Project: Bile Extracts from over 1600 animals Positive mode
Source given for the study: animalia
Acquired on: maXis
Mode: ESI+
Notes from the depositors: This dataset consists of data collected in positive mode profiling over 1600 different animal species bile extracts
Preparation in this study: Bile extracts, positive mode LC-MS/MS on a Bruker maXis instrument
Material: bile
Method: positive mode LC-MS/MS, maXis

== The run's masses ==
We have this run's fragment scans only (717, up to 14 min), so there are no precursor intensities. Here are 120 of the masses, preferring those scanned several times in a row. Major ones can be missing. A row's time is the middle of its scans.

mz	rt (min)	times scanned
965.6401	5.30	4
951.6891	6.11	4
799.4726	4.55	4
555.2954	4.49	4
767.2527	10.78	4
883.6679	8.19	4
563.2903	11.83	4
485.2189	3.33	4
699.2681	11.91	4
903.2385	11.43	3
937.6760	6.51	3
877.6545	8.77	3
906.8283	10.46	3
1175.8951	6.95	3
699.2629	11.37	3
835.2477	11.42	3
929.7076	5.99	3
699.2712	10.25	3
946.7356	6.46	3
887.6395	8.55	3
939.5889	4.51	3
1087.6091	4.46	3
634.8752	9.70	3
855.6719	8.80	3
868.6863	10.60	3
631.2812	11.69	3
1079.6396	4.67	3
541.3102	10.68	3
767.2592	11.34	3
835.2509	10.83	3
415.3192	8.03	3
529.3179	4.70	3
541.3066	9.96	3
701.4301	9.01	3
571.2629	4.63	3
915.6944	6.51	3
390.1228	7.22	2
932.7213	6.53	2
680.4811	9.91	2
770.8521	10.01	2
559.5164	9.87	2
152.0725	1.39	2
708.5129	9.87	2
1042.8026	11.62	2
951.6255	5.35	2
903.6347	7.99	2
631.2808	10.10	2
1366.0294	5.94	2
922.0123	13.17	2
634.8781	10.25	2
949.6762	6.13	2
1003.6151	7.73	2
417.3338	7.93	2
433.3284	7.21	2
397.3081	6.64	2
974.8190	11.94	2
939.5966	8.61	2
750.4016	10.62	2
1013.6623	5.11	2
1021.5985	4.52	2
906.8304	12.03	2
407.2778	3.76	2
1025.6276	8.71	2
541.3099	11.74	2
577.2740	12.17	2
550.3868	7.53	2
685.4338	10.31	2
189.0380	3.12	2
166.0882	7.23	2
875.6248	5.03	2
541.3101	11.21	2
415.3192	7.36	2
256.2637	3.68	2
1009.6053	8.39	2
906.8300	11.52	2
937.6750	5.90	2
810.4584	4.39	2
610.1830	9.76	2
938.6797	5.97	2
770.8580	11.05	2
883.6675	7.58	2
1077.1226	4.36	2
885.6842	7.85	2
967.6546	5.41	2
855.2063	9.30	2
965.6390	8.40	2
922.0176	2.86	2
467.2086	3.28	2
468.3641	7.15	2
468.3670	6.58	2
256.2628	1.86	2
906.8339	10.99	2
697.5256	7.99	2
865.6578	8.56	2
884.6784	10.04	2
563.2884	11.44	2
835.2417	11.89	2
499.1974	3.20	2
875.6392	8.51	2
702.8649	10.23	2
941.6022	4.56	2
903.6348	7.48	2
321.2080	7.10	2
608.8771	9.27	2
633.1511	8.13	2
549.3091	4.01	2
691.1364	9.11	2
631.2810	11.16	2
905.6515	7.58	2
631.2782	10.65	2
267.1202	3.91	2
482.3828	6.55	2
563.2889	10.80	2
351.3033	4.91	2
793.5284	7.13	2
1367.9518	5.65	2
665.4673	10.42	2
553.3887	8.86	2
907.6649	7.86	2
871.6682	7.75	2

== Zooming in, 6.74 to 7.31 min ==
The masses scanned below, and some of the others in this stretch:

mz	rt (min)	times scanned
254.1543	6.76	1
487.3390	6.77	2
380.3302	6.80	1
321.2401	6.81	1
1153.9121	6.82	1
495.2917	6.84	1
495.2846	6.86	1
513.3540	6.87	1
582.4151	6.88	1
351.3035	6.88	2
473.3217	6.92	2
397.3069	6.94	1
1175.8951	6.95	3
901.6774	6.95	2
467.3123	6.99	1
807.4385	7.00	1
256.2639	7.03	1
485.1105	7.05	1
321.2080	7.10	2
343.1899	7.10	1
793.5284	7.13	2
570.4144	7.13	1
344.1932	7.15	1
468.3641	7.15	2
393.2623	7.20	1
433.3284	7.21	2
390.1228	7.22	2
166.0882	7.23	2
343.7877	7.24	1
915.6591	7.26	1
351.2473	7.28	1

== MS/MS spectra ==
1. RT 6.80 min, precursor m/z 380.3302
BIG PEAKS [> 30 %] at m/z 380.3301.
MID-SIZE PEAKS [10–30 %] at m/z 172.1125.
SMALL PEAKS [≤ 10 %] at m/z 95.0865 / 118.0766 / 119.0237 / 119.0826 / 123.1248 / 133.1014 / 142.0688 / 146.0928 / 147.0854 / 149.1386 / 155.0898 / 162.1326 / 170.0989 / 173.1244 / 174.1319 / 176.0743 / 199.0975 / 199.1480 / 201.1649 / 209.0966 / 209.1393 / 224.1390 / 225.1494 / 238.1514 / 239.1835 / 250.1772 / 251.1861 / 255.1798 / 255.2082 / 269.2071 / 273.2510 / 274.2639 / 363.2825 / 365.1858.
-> Small ions: 149.1386 C5H17N4O+, 95.0865 C7H11+. Formula: undetermined. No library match.

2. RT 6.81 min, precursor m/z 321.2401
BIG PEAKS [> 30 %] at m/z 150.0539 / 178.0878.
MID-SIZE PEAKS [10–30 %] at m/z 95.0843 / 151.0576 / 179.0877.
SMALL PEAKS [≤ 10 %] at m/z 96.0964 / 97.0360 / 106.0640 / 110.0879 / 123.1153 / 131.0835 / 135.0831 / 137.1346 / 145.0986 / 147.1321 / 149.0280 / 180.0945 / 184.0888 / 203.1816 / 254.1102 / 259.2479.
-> Ion formula probably C20H33O3+. A better scan would help confirm this. Some main peaks are unassigned, so the spectrum may be mixed.

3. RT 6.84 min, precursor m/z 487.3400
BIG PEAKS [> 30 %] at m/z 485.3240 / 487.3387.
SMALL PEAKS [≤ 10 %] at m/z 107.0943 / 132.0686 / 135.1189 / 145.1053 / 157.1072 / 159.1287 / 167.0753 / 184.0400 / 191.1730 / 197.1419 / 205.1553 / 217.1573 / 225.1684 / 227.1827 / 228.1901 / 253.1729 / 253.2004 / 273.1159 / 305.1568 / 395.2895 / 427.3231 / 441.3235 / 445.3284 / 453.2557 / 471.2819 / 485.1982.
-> Precursor loses C2H4O2 to 427.3231. Small ions: 135.1189 C10H15+. Formula: undetermined. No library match.

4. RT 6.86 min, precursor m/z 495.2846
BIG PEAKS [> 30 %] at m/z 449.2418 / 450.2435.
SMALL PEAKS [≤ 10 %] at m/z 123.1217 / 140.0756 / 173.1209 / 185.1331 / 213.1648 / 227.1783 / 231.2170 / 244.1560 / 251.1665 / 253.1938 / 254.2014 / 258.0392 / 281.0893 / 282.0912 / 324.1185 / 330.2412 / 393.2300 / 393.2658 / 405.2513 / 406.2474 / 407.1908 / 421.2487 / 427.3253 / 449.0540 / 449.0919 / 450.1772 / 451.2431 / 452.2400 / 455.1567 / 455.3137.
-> Ion formula probably C29H44KO4+. Another ion of the same compound would help confirm this.

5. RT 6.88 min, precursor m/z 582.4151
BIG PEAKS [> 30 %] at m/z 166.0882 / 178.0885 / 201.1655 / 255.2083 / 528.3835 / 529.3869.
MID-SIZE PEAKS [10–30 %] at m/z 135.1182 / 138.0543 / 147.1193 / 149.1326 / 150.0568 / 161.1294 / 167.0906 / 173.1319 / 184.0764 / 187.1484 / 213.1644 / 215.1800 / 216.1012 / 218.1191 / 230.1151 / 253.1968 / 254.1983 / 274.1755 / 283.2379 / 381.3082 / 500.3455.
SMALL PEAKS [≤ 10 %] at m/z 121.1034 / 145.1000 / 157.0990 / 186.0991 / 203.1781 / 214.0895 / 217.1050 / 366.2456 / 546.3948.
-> Precursor loses 3 H2O to 528.3835. Small ions: 135.1182 C10H15+. Formula: undetermined. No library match.

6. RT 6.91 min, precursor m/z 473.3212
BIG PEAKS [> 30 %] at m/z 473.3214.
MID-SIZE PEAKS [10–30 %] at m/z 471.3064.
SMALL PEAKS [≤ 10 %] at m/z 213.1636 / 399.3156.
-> Ion formula probably C27H46NaO5+. Another ion of the same compound would help confirm this.

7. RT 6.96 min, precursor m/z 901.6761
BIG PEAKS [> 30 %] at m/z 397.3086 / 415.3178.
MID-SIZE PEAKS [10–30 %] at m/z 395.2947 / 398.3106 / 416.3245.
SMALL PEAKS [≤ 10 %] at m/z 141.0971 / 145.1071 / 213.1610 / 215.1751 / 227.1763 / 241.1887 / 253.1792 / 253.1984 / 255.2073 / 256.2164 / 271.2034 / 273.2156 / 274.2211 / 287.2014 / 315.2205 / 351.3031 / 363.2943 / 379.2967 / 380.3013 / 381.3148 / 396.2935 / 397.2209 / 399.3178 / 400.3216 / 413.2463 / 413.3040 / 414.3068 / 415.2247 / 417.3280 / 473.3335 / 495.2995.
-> [2M+H]+ of C27H46O5. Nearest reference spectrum trihydroxycholestanoic acid, C(C)(CCCC(C)C1CCC2C3C(O)CC4CC(O)CCC4(C)C3CC(O)C12C)C(=O)O; the fit is partial, so an isomer is as likely. Compound class: Lipids and lipid-like molecules / Steroids and steroid derivatives.
Assigned peaks:
  413.3040 = C27H41O3+
  397.3086 = C27H41O2+
  395.2947 = C27H39O2+
  287.2014 = C19H27O2+
  253.1984 = C19H25+

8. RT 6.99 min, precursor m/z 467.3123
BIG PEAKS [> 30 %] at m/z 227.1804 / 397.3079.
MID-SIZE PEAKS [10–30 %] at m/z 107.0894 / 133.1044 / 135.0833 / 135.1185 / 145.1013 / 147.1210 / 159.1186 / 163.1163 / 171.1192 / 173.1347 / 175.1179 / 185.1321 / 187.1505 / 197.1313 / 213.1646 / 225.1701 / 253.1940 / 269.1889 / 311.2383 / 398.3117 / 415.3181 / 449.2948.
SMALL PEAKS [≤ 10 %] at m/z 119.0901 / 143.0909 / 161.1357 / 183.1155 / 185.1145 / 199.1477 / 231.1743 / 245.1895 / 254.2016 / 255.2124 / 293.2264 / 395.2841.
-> Ion formula probably C28H44NaO4+. Another ion of the same compound would help confirm this. Estimated probability 0.62.
Assigned peaks:
  255.2124 = C19H27+
  227.1804 = C17H23+
  213.1646 = C16H21+
  187.1505 = C14H19+
  185.1145 = C8H18NaO3+
  173.1347 = C13H17+
  171.1192 = C13H15+
  159.1186 = C12H15+
  145.1013 = C11H13+
  135.1185 = C10H15+

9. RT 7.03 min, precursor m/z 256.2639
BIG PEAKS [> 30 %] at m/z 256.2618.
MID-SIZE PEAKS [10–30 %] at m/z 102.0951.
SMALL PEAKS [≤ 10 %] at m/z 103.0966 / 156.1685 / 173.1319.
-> Composition C16H34NO+; not identified further. A better scan would help confirm this.

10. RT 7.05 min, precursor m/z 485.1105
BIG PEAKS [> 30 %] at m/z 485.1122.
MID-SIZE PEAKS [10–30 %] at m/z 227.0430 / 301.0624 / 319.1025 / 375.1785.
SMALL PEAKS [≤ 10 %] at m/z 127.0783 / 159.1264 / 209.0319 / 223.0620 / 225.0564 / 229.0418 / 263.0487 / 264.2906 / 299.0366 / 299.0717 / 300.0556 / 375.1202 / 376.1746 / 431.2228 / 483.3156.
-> Ion formula probably C23H21F3N2NaO3S+. Another ion of the same compound would help confirm this. Estimated probability 0.86.
Assigned peaks:
  485.1122 = C23H21F3N2NaO3S+ precursor
  223.0620 = C9H13F2O2S+

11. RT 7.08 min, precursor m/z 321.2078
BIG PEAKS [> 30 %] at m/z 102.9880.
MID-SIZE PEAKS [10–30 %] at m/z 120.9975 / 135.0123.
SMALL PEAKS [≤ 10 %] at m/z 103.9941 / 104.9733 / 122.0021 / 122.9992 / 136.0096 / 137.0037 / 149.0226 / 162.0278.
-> Likely calcium adduct ion: CaC18H33O2+. Estimated probability 0.56.

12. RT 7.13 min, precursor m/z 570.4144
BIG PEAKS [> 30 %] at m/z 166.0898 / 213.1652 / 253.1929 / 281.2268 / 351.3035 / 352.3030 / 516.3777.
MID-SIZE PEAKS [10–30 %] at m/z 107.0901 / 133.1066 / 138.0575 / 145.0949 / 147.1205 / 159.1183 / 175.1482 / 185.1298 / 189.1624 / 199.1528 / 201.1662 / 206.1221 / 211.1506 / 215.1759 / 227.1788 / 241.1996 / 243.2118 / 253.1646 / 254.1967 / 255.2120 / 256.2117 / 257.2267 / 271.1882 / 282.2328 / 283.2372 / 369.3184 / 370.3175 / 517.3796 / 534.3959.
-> Precursor loses 2 H2O to 534.3959. Small ions: 159.1183 C12H15+. Formula: undetermined. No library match.

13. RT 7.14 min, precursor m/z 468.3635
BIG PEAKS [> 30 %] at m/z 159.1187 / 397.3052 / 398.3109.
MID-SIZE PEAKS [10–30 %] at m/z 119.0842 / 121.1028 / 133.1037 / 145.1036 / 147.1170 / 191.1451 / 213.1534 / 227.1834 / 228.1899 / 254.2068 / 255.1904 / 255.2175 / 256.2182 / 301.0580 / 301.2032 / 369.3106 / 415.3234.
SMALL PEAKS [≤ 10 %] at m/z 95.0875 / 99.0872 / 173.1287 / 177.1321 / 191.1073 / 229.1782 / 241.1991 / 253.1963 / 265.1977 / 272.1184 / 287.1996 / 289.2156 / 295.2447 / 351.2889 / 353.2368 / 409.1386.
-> Ion formula probably C27H50NO5+.

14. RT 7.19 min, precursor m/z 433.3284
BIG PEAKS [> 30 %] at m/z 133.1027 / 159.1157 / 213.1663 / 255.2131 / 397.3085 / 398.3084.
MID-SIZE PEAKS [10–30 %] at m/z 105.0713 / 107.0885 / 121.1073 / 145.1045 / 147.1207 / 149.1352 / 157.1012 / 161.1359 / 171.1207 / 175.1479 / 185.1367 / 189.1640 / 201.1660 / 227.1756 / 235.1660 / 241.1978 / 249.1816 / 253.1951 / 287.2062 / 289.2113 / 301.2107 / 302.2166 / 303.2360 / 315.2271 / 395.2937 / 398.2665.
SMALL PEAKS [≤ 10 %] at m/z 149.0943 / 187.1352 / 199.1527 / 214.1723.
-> Composition C27H45O4+; not identified further. A better scan would help confirm this.

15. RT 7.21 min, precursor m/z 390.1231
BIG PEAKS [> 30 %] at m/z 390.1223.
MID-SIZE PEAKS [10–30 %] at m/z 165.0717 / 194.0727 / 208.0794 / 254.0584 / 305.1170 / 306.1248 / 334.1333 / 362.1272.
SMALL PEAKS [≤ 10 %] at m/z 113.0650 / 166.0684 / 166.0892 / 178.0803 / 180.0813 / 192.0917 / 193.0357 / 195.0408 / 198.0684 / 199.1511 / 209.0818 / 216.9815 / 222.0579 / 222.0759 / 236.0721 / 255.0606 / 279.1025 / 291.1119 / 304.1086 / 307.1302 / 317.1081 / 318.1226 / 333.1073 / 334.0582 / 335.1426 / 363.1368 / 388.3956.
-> Likely formula C25H15N3O2 ([M+H]+, ion C25H16N3O2+). Estimated probability 0.76.
Assigned peaks:
  390.1223 = C25H16N3O2+ precursor
  362.1272 = C24H16N3O+ (loss of CO)
  334.1333 = C23H16N3+ (loss of C2O2)
  317.1081 = C23H13N2+ (loss of C2H3NO2)
  236.0721 = C15H10NO2+
  222.0579 = C14H8NO2+
  194.0727 = C12H8N3+
  180.0813 = C13H10N+
  165.0717 = C13H9+
Possible structures for C25H15N3O2 [M+H]+ (probability):
  7-benzo[e]benzotriazol-2-yl-3-phenylchromen-2-one, O=c1oc2cc(-n3nc4ccc5ccccc5c4n3)ccc2cc1-c1ccccc1 49%
  6-benzo[e]benzotriazol-2-yl-3-phenylchromen-2-one, O=c1oc2ccc(-n3nc4ccc5ccccc5c4n3)cc2cc1-c1ccccc1 6%
  none of these 45%

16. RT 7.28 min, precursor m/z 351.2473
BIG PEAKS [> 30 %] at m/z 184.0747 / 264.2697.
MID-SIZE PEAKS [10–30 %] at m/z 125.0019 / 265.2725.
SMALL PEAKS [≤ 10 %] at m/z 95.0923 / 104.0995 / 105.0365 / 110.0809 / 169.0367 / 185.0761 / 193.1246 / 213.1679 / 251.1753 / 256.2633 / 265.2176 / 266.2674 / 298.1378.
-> Ranked ion formulas (unconfirmed): C20H35N2OS+ 0.17. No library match.

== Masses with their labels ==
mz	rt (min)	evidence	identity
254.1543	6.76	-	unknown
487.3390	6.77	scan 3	unknown
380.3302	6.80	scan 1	unknown
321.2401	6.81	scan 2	tentatively C20H33O3+ (the spectrum may be mixed)
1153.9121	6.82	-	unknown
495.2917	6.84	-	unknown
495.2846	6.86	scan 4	tentatively C29H44KO4+
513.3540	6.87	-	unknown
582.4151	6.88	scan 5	unknown
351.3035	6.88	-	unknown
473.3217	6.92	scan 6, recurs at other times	tentatively C27H46NaO5+ (perhaps background, or a peak's tail)
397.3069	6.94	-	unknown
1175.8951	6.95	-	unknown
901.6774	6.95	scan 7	tentatively trihydroxycholestanoic acid or an isomer, C27H46O5 [2M+H]+
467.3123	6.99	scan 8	tentatively C28H44NaO4+
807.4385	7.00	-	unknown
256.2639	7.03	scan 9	probably C16H34NO+
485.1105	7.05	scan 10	tentatively C23H21F3N2NaO3S+
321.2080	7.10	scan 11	probably a calcium adduct ion
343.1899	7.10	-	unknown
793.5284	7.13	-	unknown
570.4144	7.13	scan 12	unknown
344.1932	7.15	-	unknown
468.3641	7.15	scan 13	tentatively C27H50NO5+
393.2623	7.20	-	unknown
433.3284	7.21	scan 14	probably C27H45O4+
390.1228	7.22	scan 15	probably C25H15N3O2 [M+H]+
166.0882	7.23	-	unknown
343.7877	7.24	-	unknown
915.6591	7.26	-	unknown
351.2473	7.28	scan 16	unknown